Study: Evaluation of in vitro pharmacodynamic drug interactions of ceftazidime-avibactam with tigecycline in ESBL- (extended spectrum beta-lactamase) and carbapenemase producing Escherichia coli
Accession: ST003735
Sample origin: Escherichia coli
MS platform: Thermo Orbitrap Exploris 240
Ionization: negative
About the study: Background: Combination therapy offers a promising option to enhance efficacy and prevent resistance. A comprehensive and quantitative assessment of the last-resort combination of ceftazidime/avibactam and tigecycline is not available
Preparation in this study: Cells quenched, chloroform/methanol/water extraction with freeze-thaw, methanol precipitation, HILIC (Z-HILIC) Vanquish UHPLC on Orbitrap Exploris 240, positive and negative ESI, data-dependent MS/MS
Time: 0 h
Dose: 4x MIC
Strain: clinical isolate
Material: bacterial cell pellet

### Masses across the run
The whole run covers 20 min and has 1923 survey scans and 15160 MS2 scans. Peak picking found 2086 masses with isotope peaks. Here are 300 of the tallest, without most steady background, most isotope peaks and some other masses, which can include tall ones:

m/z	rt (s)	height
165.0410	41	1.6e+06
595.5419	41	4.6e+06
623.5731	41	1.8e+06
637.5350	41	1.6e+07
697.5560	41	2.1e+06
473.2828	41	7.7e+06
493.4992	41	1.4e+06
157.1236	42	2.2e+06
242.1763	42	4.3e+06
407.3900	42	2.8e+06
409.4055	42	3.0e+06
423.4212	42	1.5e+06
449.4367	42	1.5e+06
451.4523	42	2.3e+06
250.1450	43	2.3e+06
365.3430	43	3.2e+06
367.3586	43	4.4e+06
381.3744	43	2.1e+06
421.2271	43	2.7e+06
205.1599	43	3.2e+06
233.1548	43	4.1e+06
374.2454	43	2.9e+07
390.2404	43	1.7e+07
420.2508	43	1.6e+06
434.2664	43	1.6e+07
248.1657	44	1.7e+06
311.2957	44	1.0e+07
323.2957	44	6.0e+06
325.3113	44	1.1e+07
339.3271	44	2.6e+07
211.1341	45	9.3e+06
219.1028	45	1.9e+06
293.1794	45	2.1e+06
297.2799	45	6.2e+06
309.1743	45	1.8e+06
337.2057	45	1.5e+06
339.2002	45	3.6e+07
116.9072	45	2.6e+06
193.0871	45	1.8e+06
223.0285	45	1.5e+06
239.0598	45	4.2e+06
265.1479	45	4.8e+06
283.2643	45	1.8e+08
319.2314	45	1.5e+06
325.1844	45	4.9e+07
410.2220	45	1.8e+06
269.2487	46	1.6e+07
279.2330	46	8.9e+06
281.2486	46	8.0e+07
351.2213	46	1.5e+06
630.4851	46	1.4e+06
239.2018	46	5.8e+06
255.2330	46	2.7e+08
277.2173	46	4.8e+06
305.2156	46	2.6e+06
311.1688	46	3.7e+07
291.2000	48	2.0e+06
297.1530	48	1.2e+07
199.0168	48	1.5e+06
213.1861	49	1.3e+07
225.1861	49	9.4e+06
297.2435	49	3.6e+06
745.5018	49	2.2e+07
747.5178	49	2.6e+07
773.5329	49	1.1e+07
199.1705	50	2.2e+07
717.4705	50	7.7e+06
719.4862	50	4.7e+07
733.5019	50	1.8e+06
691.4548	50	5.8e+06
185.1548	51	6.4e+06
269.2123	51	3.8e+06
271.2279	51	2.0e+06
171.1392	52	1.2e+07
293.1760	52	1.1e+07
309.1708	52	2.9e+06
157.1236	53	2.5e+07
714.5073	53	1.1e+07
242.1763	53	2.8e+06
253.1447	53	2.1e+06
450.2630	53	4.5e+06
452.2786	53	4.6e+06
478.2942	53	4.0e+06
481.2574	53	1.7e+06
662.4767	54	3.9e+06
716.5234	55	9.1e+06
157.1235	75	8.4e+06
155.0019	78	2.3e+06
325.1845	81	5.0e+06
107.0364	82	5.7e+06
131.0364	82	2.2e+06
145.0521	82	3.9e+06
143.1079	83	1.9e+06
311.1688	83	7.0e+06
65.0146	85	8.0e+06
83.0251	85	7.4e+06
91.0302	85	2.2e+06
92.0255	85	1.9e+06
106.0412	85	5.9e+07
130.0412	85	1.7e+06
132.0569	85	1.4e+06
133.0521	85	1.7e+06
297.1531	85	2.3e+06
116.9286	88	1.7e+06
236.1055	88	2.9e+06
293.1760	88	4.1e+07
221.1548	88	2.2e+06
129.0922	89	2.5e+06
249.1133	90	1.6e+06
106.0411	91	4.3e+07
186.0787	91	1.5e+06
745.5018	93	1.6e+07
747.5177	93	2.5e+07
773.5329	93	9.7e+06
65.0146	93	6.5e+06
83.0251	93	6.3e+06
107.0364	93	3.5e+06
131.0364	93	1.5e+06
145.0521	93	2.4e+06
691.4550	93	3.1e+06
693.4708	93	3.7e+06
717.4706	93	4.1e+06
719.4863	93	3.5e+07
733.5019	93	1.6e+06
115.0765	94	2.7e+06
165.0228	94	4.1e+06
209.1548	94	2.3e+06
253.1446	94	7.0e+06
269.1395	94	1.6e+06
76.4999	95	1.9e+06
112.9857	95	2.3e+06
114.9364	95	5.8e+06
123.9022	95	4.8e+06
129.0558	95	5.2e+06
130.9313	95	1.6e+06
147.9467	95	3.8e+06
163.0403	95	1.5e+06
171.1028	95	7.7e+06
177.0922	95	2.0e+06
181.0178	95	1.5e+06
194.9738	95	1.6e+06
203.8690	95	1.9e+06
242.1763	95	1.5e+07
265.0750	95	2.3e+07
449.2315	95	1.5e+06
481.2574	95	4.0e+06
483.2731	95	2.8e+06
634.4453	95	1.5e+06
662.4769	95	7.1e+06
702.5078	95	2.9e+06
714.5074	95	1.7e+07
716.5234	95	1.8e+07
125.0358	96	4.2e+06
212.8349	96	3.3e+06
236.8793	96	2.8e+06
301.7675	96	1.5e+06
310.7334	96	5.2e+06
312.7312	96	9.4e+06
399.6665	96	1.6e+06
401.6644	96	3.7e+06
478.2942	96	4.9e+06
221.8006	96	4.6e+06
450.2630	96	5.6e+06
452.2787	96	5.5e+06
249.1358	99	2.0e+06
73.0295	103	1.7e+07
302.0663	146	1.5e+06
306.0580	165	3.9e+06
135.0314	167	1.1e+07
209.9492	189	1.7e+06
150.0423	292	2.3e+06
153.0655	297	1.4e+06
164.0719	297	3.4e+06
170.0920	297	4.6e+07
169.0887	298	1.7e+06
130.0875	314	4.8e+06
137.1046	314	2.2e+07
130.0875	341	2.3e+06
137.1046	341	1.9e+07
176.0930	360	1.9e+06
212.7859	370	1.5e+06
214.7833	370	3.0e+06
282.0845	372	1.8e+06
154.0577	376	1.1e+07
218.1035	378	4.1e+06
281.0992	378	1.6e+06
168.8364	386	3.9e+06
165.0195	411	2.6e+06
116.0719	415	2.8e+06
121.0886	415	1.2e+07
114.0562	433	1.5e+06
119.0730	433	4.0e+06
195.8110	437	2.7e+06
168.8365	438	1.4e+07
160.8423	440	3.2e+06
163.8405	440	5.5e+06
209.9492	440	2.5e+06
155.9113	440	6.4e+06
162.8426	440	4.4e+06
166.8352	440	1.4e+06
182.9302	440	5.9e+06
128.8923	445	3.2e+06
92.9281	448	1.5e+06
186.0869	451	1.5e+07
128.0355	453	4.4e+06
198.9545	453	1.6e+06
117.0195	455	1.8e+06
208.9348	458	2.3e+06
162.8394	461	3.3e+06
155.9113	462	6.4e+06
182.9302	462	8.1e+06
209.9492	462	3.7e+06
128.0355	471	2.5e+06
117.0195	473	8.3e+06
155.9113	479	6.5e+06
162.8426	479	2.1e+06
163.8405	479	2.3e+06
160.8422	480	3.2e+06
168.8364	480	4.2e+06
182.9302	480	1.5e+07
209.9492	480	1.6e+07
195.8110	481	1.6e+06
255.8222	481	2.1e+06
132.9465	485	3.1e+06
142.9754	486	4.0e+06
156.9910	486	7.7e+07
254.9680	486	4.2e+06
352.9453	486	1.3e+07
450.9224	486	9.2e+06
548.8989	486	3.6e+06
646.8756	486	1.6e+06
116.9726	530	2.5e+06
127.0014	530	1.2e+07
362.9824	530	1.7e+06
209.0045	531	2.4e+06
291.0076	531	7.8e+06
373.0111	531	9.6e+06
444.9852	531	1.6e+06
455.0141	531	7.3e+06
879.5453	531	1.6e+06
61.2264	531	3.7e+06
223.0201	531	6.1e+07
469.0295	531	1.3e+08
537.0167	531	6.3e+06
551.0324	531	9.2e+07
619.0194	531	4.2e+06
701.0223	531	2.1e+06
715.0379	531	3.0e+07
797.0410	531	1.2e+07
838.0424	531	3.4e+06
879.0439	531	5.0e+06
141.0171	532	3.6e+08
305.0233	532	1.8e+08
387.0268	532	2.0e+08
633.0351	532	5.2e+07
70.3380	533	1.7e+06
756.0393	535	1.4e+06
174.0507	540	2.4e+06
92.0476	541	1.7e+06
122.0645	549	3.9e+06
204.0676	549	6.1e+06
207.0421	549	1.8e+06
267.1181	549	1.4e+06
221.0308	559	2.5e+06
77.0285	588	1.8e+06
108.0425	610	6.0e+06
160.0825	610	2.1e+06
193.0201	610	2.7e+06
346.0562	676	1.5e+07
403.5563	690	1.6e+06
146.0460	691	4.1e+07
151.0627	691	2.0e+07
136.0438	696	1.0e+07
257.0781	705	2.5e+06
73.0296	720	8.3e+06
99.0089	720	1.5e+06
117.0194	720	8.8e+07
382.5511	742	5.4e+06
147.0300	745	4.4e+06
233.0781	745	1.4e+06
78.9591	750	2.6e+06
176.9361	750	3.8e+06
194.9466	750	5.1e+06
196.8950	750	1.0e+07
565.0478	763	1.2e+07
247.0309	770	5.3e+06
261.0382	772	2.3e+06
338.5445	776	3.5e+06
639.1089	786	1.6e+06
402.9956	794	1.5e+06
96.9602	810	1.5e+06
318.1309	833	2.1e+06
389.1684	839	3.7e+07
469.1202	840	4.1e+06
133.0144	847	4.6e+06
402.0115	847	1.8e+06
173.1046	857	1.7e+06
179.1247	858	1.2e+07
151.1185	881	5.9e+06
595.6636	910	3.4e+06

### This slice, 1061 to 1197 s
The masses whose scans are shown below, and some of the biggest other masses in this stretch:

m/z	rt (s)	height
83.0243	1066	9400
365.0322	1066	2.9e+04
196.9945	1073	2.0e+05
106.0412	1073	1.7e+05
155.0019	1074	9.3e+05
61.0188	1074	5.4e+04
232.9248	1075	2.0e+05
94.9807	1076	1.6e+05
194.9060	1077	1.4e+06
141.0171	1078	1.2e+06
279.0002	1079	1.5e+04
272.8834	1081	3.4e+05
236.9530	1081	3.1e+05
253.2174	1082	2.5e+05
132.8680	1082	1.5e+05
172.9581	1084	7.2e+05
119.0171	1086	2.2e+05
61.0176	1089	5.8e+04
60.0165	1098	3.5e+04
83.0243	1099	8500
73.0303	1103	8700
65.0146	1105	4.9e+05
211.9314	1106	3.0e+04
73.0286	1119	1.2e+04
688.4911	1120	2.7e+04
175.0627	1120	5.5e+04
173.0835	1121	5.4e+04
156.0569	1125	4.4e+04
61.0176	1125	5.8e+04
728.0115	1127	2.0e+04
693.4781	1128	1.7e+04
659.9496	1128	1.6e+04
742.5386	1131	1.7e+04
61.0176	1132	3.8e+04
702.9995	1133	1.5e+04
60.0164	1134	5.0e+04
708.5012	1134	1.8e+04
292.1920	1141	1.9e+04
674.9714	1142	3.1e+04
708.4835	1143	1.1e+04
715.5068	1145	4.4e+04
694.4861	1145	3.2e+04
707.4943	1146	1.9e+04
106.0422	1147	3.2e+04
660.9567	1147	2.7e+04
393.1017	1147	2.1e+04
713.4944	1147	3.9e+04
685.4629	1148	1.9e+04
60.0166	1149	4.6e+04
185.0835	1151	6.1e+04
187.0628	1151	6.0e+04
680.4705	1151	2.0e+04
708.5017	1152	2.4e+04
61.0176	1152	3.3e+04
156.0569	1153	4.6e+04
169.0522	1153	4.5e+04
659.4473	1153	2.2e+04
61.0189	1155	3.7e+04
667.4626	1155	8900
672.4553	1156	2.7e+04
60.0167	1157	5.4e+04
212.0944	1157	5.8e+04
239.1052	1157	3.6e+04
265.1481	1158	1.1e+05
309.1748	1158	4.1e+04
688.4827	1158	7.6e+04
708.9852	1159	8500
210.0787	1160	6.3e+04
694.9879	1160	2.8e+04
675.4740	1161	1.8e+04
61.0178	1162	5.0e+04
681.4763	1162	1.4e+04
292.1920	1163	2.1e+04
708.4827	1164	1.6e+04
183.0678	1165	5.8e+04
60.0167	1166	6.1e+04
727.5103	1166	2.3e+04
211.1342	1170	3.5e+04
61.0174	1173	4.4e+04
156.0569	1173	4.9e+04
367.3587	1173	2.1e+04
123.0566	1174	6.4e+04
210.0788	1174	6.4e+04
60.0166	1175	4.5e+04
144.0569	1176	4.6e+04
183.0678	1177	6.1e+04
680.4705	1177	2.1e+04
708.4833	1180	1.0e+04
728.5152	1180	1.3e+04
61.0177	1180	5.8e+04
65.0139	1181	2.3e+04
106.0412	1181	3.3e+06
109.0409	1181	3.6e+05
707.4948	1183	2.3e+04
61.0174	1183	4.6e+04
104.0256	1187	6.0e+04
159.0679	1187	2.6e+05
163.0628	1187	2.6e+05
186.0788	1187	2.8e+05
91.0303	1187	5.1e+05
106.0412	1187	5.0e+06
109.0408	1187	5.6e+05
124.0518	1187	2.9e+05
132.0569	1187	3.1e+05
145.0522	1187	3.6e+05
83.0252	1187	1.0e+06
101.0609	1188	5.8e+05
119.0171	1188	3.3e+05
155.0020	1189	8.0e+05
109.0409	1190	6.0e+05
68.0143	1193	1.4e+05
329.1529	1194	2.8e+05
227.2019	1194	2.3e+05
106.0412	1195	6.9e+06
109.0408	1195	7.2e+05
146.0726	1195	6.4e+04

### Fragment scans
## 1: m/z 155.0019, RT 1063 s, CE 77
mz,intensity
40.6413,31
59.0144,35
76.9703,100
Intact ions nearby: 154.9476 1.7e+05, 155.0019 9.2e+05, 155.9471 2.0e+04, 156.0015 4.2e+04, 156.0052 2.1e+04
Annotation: Ion formula probably C3H7O5S-.
Chance of each structure: LLQ, O=S(=O)(O)CC(O)CO as [M-H]- (0.06); methyl hydroxymethanesulfinate, COS(=O)CO as [M+HCOO]- (0.04); 1,2,3-trihydroxypropane-1-sulfinic acid, O=S(O)C(O)C(O)CO as [M-H]- (0.04); not listed (0.86)
Annotated peaks: 76.9703 CHO2S-; 59.0144 C2H3O2-

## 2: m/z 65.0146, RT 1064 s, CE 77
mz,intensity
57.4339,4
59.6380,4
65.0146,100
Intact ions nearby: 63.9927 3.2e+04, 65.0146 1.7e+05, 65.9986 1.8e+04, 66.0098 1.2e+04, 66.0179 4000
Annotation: Ion formula C3HN2-; adduct and structure open. This scan alone may not settle the call.

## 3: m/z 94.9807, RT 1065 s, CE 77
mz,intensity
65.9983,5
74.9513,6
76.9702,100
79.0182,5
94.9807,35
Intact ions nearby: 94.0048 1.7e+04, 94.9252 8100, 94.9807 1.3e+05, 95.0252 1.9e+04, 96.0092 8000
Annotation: Ion CH3O3S-, likely [M-H]- of CH4O3S; structure open. This scan alone may not settle the call.
Chance of each structure for CH4O3S [M-H]-: Methanesulfonic acid, CS(=O)(=O)O (0.29); C=S(=O)(O)O (0.05); not listed (0.66)
Annotated peaks: 94.9807 precursor; 76.9702 CHO2S-

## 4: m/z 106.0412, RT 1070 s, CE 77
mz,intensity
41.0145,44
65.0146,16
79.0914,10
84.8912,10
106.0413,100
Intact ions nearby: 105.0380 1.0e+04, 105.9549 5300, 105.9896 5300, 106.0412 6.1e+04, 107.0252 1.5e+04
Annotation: Ion C5H4N3-, likely [M-H]- of C5H5N3; structure open.
Annotated peaks: 106.0413 precursor; 65.0146 C3HN2-

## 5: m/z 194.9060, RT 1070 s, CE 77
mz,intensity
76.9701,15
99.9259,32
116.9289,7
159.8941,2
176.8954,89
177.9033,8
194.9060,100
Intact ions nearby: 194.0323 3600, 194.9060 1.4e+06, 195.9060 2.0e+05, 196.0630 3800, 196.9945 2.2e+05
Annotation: Likely inorganic or metal-containing ion.

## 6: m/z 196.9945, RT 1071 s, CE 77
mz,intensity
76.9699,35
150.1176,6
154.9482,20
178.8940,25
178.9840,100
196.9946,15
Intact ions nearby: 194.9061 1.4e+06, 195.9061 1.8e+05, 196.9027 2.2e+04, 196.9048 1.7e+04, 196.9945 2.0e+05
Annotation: Likely inorganic or metal-containing ion.

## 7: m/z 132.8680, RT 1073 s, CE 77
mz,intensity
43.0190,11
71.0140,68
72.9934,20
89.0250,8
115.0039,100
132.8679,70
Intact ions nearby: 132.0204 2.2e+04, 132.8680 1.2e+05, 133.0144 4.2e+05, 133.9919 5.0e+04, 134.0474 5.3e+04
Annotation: No formula scored well. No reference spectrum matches. The spectrum may be mixed.

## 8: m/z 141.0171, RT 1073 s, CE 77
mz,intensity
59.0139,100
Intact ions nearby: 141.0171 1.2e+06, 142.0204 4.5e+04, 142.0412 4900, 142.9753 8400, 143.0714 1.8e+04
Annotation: Ion formula probably C4H6NaO4-. Another ion of the same compound would help confirm this.
Annotated peaks: 59.0139 C2H3O2-

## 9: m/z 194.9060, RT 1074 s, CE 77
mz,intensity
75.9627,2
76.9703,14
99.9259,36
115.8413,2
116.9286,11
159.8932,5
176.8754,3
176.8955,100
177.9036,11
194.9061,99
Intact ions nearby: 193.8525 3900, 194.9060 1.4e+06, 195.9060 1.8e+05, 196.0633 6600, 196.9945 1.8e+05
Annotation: Likely inorganic or metal-containing ion.

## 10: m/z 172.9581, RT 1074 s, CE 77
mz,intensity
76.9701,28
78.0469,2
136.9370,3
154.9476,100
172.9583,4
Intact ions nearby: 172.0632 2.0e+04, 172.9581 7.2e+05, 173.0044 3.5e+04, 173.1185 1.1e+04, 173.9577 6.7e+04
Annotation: Ion formula probably C2H5O5S2-. This scan alone may not settle the call.
Annotated peaks: 172.9583 precursor; 154.9476 C2H3O4S2-; 76.9701 CHO2S-

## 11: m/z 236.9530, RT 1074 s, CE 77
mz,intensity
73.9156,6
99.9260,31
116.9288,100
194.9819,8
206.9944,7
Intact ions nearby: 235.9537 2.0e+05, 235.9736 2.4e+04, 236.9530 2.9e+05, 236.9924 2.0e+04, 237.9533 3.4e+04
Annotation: Likely inorganic or metal-containing ion. This scan alone may not settle the call.

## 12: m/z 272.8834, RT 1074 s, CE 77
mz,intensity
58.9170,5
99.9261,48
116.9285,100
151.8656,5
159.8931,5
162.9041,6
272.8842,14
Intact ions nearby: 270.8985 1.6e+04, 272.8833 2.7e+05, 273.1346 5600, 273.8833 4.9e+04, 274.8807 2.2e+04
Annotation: Likely inorganic or metal-containing ion. This scan alone may not settle the call.

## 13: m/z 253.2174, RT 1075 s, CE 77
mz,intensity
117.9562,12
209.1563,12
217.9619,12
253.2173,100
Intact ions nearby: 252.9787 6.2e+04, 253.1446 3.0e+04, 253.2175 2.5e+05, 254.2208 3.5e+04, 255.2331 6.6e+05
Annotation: Ion C16H29O2-, likely [M-H]- of C16H30O2; structure open.

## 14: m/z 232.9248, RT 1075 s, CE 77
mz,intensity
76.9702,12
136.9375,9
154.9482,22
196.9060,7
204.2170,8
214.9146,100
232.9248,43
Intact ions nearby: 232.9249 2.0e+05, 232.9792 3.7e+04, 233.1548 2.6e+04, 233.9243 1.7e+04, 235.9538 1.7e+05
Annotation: Likely inorganic or metal-containing ion.

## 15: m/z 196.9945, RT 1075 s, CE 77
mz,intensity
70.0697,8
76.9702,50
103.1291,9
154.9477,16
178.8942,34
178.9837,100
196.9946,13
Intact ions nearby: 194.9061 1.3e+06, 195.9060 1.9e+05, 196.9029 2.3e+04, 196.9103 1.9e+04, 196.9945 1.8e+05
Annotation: Likely inorganic or metal-containing ion.

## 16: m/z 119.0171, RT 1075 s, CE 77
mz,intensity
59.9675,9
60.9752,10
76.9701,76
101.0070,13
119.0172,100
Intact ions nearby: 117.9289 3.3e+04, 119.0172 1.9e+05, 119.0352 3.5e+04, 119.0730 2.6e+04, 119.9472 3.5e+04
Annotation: Ion formula probably C4H7O2S-. Class: Sulfonyls.
Annotated peaks: 119.0172 precursor; 101.0070 C4H5OS-; 76.9701 CHO2S-; 60.9752 CHOS-

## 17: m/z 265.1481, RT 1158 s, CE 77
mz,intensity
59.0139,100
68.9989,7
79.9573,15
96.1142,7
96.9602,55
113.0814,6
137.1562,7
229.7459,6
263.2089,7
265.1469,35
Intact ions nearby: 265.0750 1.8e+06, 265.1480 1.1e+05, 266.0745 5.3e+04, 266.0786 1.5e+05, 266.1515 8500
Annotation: Ion C12H25O4S-, likely [M-H]- of C12H26O4S; structure open. Class: Organic sulfuric acids and derivatives. The spectrum may be mixed.
Chance of each structure for C12H26O4S [M-H]-: Dodecyl sulfate, CCCCCCCCCCCCOS(=O)(=O)O (0.25); not listed (0.75)
Annotated peaks: 265.1469 precursor; 96.9602 HO4S-; 68.9989 C3HO2-; 59.0139 C2H3O2-

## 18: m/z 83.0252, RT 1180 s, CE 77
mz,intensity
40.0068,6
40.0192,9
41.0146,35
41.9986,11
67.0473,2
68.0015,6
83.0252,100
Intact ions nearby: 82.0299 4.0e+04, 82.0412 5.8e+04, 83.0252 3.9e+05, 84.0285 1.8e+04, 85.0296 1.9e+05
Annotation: Ion formula C3H3N2O-; adduct and structure open.
Annotated peaks: 83.0252 precursor; 68.0015 C2N2O-•; 41.9986 CNO-; 40.0192 C2H2N-

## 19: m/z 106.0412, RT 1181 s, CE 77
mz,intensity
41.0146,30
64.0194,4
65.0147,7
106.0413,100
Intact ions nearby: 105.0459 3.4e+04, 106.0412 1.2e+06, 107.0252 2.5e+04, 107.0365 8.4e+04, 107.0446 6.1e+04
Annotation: Ion C5H4N3-, likely [M-H]- of C5H5N3; structure open.
Annotated peaks: 106.0413 precursor; 65.0147 C3HN2-; 64.0194 C4H2N-

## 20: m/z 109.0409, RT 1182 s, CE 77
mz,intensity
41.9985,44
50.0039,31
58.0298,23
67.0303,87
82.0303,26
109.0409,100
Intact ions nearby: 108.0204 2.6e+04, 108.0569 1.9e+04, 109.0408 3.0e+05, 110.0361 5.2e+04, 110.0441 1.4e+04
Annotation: Ion formula C5H5N2O-; adduct and structure open.
Annotated peaks: 109.0409 precursor; 82.0303 C4H4NO-; 67.0303 C3H3N2-; 50.0039 C3N-; 41.9985 CNO-

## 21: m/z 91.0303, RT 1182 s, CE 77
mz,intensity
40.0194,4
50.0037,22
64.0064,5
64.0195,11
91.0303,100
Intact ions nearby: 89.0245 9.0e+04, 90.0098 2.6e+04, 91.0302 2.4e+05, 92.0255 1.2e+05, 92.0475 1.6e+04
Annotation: Ion C5H3N2-, likely [M-H]- of C5H4N2; structure open.
Chance of each structure for C5H4N2 [M-H]-: Pyrrole-2-carbonitrile, N#Cc1ccc[nH]1 (0.16); 1H-pyrrole-3-carbonitrile, N#Cc1cc[nH]c1 (0.06); not listed (0.78)
Annotated peaks: 91.0303 precursor; 64.0195 C4H2N-; 64.0064 C3N2-•; 50.0037 C3N-

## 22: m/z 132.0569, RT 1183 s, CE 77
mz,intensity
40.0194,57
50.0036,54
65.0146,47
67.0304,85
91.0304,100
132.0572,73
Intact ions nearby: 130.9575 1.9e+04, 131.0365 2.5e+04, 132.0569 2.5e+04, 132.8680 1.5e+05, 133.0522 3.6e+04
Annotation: Ion C7H6N3-, likely [M-H]- of C7H7N3; structure open.
Annotated peaks: 132.0572 precursor; 91.0304 C5H3N2-; 67.0304 C3H3N2-; 65.0146 C3HN2-; 50.0036 C3N-; 40.0194 C2H2N-

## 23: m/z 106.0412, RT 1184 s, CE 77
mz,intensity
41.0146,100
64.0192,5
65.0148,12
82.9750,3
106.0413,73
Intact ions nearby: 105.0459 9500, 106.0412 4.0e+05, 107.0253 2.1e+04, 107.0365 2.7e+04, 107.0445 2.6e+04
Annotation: Ion C5H4N3-, likely [M-H]- of C5H5N3; structure open.
Annotated peaks: 106.0413 precursor; 65.0148 C3HN2-; 64.0192 C4H2N-

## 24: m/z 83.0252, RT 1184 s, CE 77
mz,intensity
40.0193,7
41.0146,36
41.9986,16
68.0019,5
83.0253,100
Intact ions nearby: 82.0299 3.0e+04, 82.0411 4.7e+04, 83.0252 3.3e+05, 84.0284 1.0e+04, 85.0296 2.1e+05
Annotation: Ion formula C3H3N2O-; adduct and structure open.
Annotated peaks: 83.0253 precursor; 68.0019 C2N2O-•; 41.9986 CNO-; 40.0193 C2H2N-

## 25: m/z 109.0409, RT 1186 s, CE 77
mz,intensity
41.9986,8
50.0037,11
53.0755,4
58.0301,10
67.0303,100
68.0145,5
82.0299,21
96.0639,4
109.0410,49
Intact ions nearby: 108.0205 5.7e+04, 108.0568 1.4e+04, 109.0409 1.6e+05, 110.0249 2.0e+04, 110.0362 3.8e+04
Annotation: Ion C5H5N2O-, likely [M-H]- of C5H6N2O; structure open.
Chance of each structure for C5H6N2O [M-H]-: N-[(Z)-2-cyanoethenyl]acetamide, CC(=O)NC=CC#N (0.31); N-(1-cyanoethenyl)acetamide, C=C(C#N)NC(C)=O (0.12); 1-Acetylimidazole, CC(=O)n1ccnc1 (0.04); not listed (0.53)
Annotated peaks: 109.0410 precursor; 82.0299 C4H4NO-; 68.0145 C3H2NO-; 67.0303 C3H3N2-; 50.0037 C3N-; 41.9986 CNO-

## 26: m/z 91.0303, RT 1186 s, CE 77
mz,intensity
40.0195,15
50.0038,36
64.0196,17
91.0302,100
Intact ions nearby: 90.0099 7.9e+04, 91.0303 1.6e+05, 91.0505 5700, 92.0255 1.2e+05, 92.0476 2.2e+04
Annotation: Ion formula C5H3N2-; adduct and structure open.
Annotated peaks: 91.0302 precursor; 64.0196 C4H2N-; 50.0038 C3N-

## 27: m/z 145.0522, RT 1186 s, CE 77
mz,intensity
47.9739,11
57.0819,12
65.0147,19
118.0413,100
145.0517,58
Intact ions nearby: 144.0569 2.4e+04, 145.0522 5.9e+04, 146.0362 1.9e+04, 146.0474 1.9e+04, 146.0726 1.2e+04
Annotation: Ion formula C7H5N4-; adduct and structure open.
Annotated peaks: 145.0517 precursor; 118.0413 C6H4N3-; 65.0147 C3HN2-

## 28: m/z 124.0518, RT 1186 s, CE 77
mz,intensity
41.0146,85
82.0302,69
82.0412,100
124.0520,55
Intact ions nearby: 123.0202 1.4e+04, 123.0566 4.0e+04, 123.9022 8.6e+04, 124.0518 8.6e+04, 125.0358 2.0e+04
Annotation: Ion formula C5H6N3O-; adduct and structure open.
Annotated peaks: 124.0520 precursor; 82.0412 C3H4N3-; 82.0302 C4H4NO-

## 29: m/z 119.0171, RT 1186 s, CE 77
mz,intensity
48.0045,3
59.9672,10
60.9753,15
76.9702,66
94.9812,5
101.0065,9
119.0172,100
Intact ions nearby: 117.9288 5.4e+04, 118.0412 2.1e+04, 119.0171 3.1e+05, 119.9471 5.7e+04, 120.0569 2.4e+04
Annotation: Ion formula probably C4H7O2S-. Class: Sulfonyls.
Annotated peaks: 119.0172 precursor; 101.0065 C4H5OS-; 76.9702 CHO2S-; 60.9753 CHOS-

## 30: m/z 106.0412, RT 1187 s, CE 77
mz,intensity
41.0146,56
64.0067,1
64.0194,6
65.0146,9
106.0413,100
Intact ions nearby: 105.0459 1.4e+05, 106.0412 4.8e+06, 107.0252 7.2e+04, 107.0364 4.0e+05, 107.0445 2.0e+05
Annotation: Ion C5H4N3-, likely [M-H]- of C5H5N3; structure open.
Chance of each structure for C5H5N3 [M-H]-: 5-ethynyl-1H-imidazol-2-amine, C#Cc1cnc(N)[nH]1 (0.10); CC(CC#N)=NC#N (in silico) (0.04); not listed (0.86)
Annotated peaks: 106.0413 precursor; 65.0146 C3HN2-; 64.0194 C4H2N-

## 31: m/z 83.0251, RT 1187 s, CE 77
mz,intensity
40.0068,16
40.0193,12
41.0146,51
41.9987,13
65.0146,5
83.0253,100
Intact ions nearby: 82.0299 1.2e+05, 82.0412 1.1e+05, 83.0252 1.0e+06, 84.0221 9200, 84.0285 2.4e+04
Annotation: Ion formula C3H3N2O-; adduct and structure open.
Annotated peaks: 83.0253 precursor; 65.0146 C3HN2-; 41.9987 CNO-; 40.0193 C2H2N-

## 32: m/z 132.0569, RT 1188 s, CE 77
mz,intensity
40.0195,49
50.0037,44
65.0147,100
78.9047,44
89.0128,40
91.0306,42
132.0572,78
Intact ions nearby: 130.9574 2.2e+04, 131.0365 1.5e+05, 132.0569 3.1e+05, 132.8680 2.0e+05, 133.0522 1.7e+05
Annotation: Ion C7H6N3-, likely [M-H]- of C7H7N3; structure open.
Annotated peaks: 132.0572 precursor; 91.0306 C5H3N2-; 65.0147 C3HN2-; 50.0037 C3N-; 40.0195 C2H2N-

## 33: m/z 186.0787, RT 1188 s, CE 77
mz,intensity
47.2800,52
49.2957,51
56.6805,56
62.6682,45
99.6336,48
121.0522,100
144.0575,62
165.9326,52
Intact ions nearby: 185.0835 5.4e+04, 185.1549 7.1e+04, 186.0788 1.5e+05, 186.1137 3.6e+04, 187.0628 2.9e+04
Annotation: Ion C9H8N5-, likely [M-H]- of C9H9N5; structure open. Some main peaks are unassigned, so the spectrum may be mixed.

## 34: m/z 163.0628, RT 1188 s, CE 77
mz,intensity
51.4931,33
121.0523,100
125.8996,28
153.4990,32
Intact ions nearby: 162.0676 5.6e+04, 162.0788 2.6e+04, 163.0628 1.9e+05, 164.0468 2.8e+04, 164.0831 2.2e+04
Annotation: Ion C7H7N4O-, likely [M-H]- of C7H8N4O; structure open.
Annotated peaks: 121.0523 C5H5N4-

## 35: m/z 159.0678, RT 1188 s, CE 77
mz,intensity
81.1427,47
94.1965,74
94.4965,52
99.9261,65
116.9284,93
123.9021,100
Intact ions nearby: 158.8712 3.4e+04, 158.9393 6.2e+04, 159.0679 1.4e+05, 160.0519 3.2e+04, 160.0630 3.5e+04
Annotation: Ion formula C8H7N4-; adduct and structure open. This scan alone may not settle the call. Some main peaks are unassigned, so the spectrum may be mixed. The spectrum may be mixed.

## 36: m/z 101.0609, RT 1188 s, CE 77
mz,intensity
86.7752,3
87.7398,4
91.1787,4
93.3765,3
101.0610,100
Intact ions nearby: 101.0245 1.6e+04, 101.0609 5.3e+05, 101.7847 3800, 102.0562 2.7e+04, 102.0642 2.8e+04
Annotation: Ion formula C5H9O2-; adduct and structure open. This scan alone may not settle the call.

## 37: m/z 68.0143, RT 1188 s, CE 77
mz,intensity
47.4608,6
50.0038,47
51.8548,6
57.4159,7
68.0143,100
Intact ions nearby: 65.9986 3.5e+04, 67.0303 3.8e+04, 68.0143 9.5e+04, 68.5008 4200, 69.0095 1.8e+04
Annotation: Ion C3H2NO-, likely [M-H]- of C3H3NO; structure open. This scan alone may not settle the call.
Annotated peaks: 68.0143 precursor; 50.0038 C3N-

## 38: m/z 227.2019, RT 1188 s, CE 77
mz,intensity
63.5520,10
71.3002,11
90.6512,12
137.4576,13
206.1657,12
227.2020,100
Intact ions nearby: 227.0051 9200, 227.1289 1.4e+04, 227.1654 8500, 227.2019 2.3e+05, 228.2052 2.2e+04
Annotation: Ion formula probably C14H27O2-. This scan alone may not settle the call.

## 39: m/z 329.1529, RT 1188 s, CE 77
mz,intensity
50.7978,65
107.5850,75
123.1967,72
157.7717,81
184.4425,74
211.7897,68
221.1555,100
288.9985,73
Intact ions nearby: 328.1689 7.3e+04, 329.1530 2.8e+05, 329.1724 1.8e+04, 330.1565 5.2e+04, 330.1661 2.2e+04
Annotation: Ion formula probably C17H26ClO4-. Some main peaks are unassigned, so the spectrum may be mixed.

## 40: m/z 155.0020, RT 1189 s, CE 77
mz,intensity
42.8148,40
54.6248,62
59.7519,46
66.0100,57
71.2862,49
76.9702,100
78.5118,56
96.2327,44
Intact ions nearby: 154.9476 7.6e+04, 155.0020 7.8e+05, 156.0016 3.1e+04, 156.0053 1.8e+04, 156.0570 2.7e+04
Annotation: Ion formula C3H7O5S-; adduct and structure open. This scan alone may not settle the call.

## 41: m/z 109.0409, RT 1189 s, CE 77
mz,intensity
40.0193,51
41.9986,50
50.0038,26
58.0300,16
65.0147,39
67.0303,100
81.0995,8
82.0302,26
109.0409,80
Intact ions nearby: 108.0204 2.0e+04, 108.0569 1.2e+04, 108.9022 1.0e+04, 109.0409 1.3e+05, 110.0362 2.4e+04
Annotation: Ion C5H5N2O-, likely [M-H]- of C5H6N2O; structure open.
Chance of each structure for C5H6N2O [M-H]-: N-[(Z)-2-cyanoethenyl]acetamide, CC(=O)NC=CC#N (0.30); N-(1-cyanoethenyl)acetamide, C=C(C#N)NC(C)=O (0.08); not listed (0.62)
Annotated peaks: 109.0409 precursor; 82.0302 C4H4NO-; 67.0303 C3H3N2-; 65.0147 C3HN2-; 50.0038 C3N-; 41.9986 CNO-; 40.0193 C2H2N-

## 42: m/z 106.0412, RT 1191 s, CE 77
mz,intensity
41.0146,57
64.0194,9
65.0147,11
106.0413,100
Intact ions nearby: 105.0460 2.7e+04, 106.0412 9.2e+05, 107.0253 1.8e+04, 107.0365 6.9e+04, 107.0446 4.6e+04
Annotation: Ion formula C5H4N3-; adduct and structure open.
Annotated peaks: 106.0413 precursor; 65.0147 C3HN2-; 64.0194 C4H2N-

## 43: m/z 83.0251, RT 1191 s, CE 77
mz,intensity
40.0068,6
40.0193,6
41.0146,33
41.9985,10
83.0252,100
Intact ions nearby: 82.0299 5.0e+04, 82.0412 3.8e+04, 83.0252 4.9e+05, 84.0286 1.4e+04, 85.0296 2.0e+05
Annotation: Ion C3H3N2O-, likely [M-H]- of C3H4N2O; structure open.
Chance of each structure for C3H4N2O [M-H]-: N-cyanoacetamide, CC(=O)NC#N (0.31); not listed (0.69)
Annotated peaks: 83.0252 precursor; 41.9985 CNO-; 40.0193 C2H2N-

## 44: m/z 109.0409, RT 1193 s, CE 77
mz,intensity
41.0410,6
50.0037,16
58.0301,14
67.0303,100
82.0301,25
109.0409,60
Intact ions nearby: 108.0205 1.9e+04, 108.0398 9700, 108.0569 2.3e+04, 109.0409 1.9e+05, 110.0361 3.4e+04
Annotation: Ion C5H5N2O-, likely [M-H]- of C5H6N2O; structure open.
Chance of each structure for C5H6N2O [M-H]-: N-[(Z)-2-cyanoethenyl]acetamide, CC(=O)NC=CC#N (0.31); N-(1-cyanoethenyl)acetamide, C=C(C#N)NC(C)=O (0.12); 1-Acetylimidazole, CC(=O)n1ccnc1 (0.04); not listed (0.53)
Annotated peaks: 109.0409 precursor; 82.0301 C4H4NO-; 67.0303 C3H3N2-; 50.0037 C3N-

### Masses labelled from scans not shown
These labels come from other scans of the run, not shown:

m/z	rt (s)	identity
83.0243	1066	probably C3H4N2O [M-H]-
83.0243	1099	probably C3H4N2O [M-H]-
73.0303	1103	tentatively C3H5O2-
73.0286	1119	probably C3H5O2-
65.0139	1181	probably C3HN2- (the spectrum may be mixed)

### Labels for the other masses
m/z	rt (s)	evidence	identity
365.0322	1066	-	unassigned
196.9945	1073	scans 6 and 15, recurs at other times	probably an inorganic or metal-containing ion (perhaps background, or a peak's tail)
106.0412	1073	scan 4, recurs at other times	probably C5H5N3 [M-H]- (perhaps background, or a peak's tail)
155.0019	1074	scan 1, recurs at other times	tentatively C3H7O5S- (perhaps background, or a peak's tail)
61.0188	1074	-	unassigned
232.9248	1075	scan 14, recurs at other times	probably an inorganic or metal-containing ion (perhaps background, or a peak's tail)
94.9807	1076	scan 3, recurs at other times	probably CH4O3S [M-H]- (perhaps background, or a peak's tail)
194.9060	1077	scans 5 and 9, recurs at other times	probably an inorganic or metal-containing ion (perhaps background, or a peak's tail)
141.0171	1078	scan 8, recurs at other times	tentatively C4H6NaO4- (perhaps background, or a peak's tail)
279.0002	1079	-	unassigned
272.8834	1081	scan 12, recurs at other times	probably an inorganic or metal-containing ion (perhaps background, or a peak's tail)
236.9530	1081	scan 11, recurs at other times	probably an inorganic or metal-containing ion (perhaps background, or a peak's tail)
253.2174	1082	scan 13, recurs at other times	probably C16H30O2 [M-H]- (perhaps background, or a peak's tail)
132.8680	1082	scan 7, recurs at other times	unassigned (perhaps background, or a peak's tail)
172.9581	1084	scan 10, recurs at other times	tentatively C2H5O5S2- (perhaps background, or a peak's tail)
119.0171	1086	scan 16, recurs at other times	tentatively C4H7O2S- (perhaps background, or a peak's tail)
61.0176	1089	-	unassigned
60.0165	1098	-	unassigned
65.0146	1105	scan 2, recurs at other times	probably C3HN2- (perhaps background, or a peak's tail)
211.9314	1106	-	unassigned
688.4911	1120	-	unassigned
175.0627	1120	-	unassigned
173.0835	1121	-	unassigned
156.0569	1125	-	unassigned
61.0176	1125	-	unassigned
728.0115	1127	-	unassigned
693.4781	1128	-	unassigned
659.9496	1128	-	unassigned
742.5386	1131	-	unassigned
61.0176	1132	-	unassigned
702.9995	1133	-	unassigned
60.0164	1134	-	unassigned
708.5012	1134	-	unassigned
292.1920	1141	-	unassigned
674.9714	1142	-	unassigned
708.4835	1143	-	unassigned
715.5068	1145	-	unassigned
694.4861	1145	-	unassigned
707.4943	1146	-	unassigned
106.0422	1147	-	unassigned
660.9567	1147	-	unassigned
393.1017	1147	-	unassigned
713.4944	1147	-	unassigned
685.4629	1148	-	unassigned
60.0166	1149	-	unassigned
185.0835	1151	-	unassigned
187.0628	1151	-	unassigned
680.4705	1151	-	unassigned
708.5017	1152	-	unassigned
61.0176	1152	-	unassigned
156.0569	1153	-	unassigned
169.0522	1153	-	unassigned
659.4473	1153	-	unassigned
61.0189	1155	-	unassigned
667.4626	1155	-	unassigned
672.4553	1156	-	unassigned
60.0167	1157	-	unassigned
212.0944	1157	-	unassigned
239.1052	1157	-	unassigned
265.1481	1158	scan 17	probably C12H26O4S [M-H]- (the spectrum may be mixed)
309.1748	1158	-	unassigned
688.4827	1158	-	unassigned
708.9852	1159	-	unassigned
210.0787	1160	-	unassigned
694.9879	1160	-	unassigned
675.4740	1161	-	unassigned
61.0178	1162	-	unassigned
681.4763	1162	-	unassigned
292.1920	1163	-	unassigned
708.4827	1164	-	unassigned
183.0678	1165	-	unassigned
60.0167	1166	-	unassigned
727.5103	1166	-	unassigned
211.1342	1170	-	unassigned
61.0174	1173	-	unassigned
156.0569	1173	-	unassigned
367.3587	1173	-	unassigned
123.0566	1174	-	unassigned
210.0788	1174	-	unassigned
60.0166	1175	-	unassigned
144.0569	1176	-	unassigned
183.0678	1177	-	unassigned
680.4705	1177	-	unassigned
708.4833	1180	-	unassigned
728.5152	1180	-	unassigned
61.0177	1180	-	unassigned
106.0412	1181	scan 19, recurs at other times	probably C5H5N3 [M-H]- (perhaps background, or a peak's tail)
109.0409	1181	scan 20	C5H5N2O-
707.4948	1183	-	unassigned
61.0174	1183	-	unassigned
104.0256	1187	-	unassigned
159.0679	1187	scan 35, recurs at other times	probably C8H7N4- (the spectrum may be mixed) (perhaps background, or a peak's tail)
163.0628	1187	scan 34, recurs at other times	probably C7H8N4O [M-H]- (perhaps background, or a peak's tail)
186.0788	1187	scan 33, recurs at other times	probably C9H9N5 [M-H]- (the spectrum may be mixed) (perhaps background, or a peak's tail)
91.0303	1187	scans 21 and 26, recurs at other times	probably C5H4N2 [M-H]- (perhaps background, or a peak's tail)
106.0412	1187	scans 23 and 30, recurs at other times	probably C5H5N3 [M-H]- (perhaps background, or a peak's tail)
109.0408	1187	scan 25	probably C5H6N2O [M-H]-
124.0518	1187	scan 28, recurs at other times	C5H6N3O- (perhaps background, or a peak's tail)
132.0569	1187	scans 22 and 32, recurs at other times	probably C7H7N3 [M-H]- (perhaps background, or a peak's tail)
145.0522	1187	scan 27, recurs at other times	C7H5N4- (perhaps background, or a peak's tail)
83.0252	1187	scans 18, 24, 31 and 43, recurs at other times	probably C3H4N2O [M-H]- (perhaps background, or a peak's tail)
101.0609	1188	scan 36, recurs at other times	probably C5H9O2- (perhaps background, or a peak's tail)
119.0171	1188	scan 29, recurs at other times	tentatively C4H7O2S- (perhaps background, or a peak's tail)
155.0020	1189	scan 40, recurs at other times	probably C3H7O5S- (perhaps background, or a peak's tail)
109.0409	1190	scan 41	probably C5H6N2O [M-H]-
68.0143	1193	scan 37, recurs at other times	probably C3H3NO [M-H]- (perhaps background, or a peak's tail)
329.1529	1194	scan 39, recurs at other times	tentatively C17H26ClO4- (the spectrum may be mixed) (perhaps background, or a peak's tail)
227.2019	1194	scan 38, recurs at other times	tentatively C14H27O2- (perhaps background, or a peak's tail)
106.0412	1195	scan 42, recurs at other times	C5H4N3- (perhaps background, or a peak's tail)
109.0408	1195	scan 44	probably C5H6N2O [M-H]-
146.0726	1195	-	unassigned